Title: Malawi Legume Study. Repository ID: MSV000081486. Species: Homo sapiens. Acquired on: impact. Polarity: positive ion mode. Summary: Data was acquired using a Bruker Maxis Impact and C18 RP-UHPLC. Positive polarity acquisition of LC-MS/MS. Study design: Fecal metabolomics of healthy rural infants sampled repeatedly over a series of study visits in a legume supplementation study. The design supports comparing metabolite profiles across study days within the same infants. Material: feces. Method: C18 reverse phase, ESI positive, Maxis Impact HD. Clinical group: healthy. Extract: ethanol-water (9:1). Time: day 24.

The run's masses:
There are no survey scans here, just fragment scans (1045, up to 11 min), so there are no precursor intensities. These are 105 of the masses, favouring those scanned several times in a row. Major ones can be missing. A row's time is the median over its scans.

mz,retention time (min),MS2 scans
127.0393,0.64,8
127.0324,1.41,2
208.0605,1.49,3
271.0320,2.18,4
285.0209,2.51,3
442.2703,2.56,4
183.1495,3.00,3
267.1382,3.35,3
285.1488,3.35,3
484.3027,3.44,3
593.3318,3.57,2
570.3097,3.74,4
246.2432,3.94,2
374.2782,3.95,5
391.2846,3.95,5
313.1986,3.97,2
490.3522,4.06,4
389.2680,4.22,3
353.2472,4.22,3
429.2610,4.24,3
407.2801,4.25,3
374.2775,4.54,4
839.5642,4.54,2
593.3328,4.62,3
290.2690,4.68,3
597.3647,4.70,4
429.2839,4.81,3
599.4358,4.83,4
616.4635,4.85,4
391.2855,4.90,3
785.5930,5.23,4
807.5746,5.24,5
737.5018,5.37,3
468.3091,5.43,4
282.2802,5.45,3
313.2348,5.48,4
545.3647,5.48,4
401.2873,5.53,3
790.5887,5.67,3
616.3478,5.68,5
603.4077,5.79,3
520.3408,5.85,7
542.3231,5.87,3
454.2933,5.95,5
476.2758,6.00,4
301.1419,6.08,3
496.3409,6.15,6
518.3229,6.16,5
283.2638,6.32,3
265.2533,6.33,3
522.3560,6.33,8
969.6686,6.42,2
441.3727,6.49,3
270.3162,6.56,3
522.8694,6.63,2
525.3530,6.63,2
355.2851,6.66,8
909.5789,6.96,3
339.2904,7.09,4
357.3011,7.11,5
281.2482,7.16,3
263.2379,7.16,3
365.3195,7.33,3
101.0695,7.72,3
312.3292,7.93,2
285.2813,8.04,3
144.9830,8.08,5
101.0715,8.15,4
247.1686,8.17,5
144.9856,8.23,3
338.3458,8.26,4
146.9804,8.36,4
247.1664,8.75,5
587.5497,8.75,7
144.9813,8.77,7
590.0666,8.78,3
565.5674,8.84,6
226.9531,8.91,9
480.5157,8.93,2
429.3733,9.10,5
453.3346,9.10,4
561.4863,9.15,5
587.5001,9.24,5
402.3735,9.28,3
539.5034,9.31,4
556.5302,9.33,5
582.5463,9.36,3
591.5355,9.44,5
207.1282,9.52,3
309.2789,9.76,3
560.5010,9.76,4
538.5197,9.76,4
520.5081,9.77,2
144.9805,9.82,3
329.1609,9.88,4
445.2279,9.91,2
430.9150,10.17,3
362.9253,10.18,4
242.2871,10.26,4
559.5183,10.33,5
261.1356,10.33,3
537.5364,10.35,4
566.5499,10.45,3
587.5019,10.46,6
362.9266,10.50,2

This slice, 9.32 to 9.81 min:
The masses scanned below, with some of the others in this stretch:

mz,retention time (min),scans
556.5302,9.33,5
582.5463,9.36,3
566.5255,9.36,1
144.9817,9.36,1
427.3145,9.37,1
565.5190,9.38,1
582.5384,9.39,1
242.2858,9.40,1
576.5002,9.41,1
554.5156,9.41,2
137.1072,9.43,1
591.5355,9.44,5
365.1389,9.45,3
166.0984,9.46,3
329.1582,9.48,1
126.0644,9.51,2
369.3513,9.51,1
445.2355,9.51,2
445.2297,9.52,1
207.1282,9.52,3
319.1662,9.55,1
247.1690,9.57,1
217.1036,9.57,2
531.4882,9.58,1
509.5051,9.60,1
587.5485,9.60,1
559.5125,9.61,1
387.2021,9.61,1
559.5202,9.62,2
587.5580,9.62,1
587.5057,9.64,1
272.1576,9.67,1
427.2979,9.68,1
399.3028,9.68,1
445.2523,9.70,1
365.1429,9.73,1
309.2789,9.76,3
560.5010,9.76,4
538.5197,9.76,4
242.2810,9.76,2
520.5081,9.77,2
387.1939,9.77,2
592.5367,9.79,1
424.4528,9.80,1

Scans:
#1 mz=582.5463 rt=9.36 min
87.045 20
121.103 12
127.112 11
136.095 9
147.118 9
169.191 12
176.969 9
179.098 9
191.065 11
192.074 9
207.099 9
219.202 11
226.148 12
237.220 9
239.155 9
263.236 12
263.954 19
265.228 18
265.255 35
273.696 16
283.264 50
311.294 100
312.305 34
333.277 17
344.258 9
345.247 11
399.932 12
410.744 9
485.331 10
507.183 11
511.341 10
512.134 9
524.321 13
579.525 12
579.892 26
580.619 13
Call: Likely 12-hydroxy stearic acid-C18:1, CCCCCCCCC=CCCCCCCCC(=O)OC(CCCCCC)CCCCCCCCCCC(=O)O or a close isomer (C36H68O4, [M+NH4]+).

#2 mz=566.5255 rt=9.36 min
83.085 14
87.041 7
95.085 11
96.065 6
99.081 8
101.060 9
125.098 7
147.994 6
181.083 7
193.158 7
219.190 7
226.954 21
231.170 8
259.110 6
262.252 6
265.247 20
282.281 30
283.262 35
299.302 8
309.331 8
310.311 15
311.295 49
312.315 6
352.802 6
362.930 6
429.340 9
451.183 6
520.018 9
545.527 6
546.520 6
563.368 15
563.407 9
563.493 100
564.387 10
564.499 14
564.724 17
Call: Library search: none. No confident formula. Fragments with one fitting formula: 99.081 C6H11O+, 83.085 C6H11+.

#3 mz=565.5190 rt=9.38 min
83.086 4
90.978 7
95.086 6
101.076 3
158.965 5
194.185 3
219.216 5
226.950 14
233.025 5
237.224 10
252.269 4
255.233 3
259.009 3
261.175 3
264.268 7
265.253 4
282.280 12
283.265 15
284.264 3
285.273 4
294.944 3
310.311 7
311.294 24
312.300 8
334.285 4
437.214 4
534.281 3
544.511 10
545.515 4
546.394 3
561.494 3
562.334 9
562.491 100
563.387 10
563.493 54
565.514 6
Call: Appears at about the same time as scan 1, and together they fit one molecule, C36H68O4, as [M+NH4]+ there and [M+H]+ here. That would make the ion C36H69O4+.

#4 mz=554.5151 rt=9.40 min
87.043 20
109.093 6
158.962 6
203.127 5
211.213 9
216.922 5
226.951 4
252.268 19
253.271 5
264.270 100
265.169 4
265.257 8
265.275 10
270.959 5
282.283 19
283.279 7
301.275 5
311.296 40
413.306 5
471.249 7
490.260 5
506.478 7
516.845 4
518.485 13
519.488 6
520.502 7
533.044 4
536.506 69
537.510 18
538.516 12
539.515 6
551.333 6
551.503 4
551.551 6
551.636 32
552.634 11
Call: Probably Cer 34:1;O3, C34H67NO4, as [M+H]+.

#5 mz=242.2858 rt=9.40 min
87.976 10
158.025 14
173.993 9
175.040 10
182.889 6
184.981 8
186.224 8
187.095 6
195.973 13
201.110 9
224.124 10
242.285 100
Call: Tentative composition C16H36N+. A better scan would help confirm this.

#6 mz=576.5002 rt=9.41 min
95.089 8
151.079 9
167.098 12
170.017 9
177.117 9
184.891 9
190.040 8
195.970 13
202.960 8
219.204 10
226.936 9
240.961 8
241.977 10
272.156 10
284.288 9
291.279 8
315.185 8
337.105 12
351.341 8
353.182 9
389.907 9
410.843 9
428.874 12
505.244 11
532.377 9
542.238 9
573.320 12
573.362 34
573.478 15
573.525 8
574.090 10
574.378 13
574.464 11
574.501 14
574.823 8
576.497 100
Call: Appears at about the same time as scan 4, and the two masses fit one molecule, C34H67NO4, as [M+H]+ there and [M+Na]+ here. That would make the ion C34H67NNaO4+.

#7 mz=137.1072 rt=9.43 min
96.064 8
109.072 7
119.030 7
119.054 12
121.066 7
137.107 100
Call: C8H13N2+; most likely C8H12N2 as [M+H]+. No structure assigned.

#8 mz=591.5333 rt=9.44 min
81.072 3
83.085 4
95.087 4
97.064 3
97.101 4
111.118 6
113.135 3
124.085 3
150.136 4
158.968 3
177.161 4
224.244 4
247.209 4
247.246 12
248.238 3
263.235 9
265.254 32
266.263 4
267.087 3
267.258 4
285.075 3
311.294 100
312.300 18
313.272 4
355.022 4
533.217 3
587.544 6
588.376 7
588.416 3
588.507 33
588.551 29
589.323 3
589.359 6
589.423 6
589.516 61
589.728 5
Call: Composition C38H71O4+; not identified further. A better scan would help confirm this.

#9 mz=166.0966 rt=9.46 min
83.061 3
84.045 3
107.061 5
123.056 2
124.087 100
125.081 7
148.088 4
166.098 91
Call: C8H12N3O+; most likely C8H11N3O as [M+H]+. No structure assigned.
Chance of each structure for C8H11N3O [M+H]+: CC(=O)Nc1ccc(C)c(N)n1 (in silico), p=0.08; CC(=O)Nc1cc(C)cc(N)n1 (in silico), p=0.04; CC(=O)Nc1nc(N)ccc1C (in silico), p=0.03; other, p=0.85

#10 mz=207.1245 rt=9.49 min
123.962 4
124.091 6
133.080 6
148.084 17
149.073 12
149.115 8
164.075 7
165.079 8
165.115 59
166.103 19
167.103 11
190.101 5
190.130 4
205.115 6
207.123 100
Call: Composition C10H15N4O+; not identified further. A better scan would help confirm this.

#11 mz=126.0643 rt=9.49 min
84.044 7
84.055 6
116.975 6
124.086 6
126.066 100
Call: C5H8N3O+; most likely C5H7N3O as [M+H]+. No structure assigned.
Chance of each structure for C5H7N3O [M+H]+: 2-amino-4-hydroxy-6-methylpyrimidine, Cc1cc(O)nc(N)n1, p=0.20; other, p=0.80

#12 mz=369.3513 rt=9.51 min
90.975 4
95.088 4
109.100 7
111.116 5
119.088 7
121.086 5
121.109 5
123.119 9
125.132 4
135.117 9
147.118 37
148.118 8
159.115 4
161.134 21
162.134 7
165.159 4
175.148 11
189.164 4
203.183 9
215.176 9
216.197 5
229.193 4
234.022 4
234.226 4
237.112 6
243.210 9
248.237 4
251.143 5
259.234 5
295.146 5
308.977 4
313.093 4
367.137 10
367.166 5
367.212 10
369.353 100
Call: Composition C27H45+; not identified further.

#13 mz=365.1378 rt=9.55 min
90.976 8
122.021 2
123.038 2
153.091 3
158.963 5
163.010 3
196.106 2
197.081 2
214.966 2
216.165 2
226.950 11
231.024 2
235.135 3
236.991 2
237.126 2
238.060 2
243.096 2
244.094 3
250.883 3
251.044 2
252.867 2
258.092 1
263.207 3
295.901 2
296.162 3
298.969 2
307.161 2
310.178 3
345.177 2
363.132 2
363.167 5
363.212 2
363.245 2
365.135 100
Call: Tentative composition C20H22NaO5+. A better scan would help confirm this.

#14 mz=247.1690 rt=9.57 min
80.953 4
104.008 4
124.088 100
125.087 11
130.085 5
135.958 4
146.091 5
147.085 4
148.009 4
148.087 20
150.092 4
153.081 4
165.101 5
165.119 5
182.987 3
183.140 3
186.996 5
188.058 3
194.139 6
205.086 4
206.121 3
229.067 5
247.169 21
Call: Tentative composition C16H23O2+. A better scan would help confirm this.

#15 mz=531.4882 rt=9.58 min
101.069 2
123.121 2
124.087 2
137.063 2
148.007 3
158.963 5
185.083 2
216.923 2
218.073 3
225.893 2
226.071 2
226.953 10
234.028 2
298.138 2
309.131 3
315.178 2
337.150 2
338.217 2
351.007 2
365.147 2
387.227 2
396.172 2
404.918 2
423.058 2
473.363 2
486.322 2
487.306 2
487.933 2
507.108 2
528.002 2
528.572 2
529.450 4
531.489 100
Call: Tentative composition C32H64N2NaO2+. Another ion of the same compound would help confirm this.

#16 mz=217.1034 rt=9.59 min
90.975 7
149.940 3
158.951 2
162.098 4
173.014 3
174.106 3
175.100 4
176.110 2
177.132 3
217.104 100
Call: Reads as inorganic or metal-containing ion. A better scan would help confirm this.

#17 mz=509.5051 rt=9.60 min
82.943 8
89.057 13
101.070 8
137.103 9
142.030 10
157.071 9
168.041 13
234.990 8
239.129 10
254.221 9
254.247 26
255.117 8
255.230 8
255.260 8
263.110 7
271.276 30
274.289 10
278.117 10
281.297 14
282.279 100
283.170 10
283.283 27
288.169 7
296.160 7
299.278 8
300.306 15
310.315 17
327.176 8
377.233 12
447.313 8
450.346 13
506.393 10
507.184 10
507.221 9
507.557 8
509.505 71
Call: Tentatively N-[2-(tetradecanoylamino)ethyl]hexadecanamide, CCCCCCCCCCCCCCCC(=O)NCCNC(=O)CCCCCCCCCCCCC or a related isomer (C32H64N2O2, [M+H]+). A better scan would help confirm this.

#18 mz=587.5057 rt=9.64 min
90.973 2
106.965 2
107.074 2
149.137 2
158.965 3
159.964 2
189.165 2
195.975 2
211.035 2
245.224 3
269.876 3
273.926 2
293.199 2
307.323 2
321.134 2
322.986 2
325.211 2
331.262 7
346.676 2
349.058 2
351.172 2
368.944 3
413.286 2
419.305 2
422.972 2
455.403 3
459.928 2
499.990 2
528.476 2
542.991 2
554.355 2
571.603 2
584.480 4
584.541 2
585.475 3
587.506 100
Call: Tentative composition C38H67O4+. A better scan would help confirm this.

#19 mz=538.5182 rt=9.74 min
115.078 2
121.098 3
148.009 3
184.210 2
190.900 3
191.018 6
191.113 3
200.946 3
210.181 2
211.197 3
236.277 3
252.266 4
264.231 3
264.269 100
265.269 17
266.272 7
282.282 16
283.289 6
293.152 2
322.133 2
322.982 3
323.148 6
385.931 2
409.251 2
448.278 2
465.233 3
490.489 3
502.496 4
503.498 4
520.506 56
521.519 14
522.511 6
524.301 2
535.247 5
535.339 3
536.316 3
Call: Fragments are those of a ceramide. Mass fits Cer 18:1;O2/16:0, C34H67NO3, as [M+H]+. Double-bond positions are not determined.

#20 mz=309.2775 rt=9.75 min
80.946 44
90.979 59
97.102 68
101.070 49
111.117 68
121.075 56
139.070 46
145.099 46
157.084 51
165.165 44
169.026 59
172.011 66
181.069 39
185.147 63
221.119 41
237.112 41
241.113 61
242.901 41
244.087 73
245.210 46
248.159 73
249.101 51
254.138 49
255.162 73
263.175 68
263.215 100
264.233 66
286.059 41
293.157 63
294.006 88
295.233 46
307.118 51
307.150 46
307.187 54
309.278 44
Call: Tentative composition C20H37O2+. A better scan would help confirm this.

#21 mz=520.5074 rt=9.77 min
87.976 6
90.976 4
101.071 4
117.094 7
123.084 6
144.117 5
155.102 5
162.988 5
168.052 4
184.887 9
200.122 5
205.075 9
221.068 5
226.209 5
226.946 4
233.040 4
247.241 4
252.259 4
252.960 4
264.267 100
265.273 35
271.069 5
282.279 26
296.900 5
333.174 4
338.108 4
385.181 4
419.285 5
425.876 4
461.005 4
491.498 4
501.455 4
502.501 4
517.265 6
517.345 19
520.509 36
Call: Comes out with scan 19, and together they fit one molecule, C34H67NO3, as [M+H]+ there and [M+H-H2O]+ here. So this ion is probably C34H66NO2+.

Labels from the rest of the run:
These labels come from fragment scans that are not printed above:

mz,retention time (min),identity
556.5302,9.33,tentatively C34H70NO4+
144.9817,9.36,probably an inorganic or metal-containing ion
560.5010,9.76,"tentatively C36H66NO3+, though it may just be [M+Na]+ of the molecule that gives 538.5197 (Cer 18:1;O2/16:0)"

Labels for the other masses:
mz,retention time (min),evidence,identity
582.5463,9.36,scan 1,"likely 12-hydroxy stearic acid-C18:1 or an isomer, C36H68O4 [M+NH4]+"
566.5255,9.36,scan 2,not assigned
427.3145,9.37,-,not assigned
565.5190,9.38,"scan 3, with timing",probably [M+H]+ of the molecule that gives 582.5463 (likely 12-hydroxy stearic acid-C18:1 or an isomer)
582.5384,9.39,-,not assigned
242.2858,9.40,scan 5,tentatively C16H36N+
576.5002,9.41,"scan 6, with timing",probably [M+Na]+ of the molecule that gives 554.5156 (likely Cer 34:1;O3)
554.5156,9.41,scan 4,"likely Cer 34:1;O3, C34H67NO4 [M+H]+"
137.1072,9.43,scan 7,probably C8H12N2 [M+H]+
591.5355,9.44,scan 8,probably C38H71O4+
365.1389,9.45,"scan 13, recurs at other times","tentatively C20H22NaO5+ (perhaps background, or a peak's tail)"
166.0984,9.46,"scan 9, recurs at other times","probably C8H11N3O [M+H]+ (perhaps background, or a peak's tail)"
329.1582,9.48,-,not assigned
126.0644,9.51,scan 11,probably C5H7N3O [M+H]+
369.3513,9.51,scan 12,probably C27H45+
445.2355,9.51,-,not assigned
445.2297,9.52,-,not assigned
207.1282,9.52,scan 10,probably C10H15N4O+
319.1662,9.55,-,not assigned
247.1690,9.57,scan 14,tentatively C16H23O2+
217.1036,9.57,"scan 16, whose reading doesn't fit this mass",not assigned
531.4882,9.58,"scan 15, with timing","probably [M+Na]+ of the molecule that gives 509.5051 (C32H64N2O2), usually a lab contaminant"
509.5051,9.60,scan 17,"tentatively N-[2-(tetradecanoylamino)ethyl]hexadecanamide or an isomer, C32H64N2O2 [M+H]+, usually a lab contaminant"
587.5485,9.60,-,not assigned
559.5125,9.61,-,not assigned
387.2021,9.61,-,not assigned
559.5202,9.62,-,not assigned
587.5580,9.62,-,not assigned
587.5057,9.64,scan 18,tentatively C38H67O4+
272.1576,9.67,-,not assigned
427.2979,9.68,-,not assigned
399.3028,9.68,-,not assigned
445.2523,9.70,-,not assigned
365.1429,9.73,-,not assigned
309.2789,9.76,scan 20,tentatively C20H37O2+
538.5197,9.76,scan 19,"Cer 18:1;O2/16:0, C34H67NO3 [M+H]+"
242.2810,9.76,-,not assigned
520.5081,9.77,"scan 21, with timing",probably [M+H-H2O]+ of the molecule that gives 538.5197 (Cer 18:1;O2/16:0)
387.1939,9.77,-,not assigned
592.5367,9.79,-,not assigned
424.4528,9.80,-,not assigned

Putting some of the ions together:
- At 9.36 min, 2 masses probably come from one molecule, likely 12-hydroxy stearic acid-C18:1 or an isomer (C36H68O4): 582.5463 [M+NH4]+ and 565.5190 [M+H]+.
- At 9.41 min, 2 masses probably come from one molecule, likely Cer 34:1;O3 (C34H67NO4): 554.5156 [M+H]+ and 576.5002 [M+Na]+.
- At 9.60 min, 2 masses probably come from one molecule, tentatively N-[2-(tetradecanoylamino)ethyl]hexadecanamide or an isomer (C32H64N2O2), usually a lab contaminant: 509.5051 [M+H]+ and 531.4882 [M+Na]+.
- At 9.76 min, 2 masses probably come from one molecule, Cer 18:1;O2/16:0 (C34H67NO3): 538.5197 [M+H]+ and 520.5081 [M+H-H2O]+.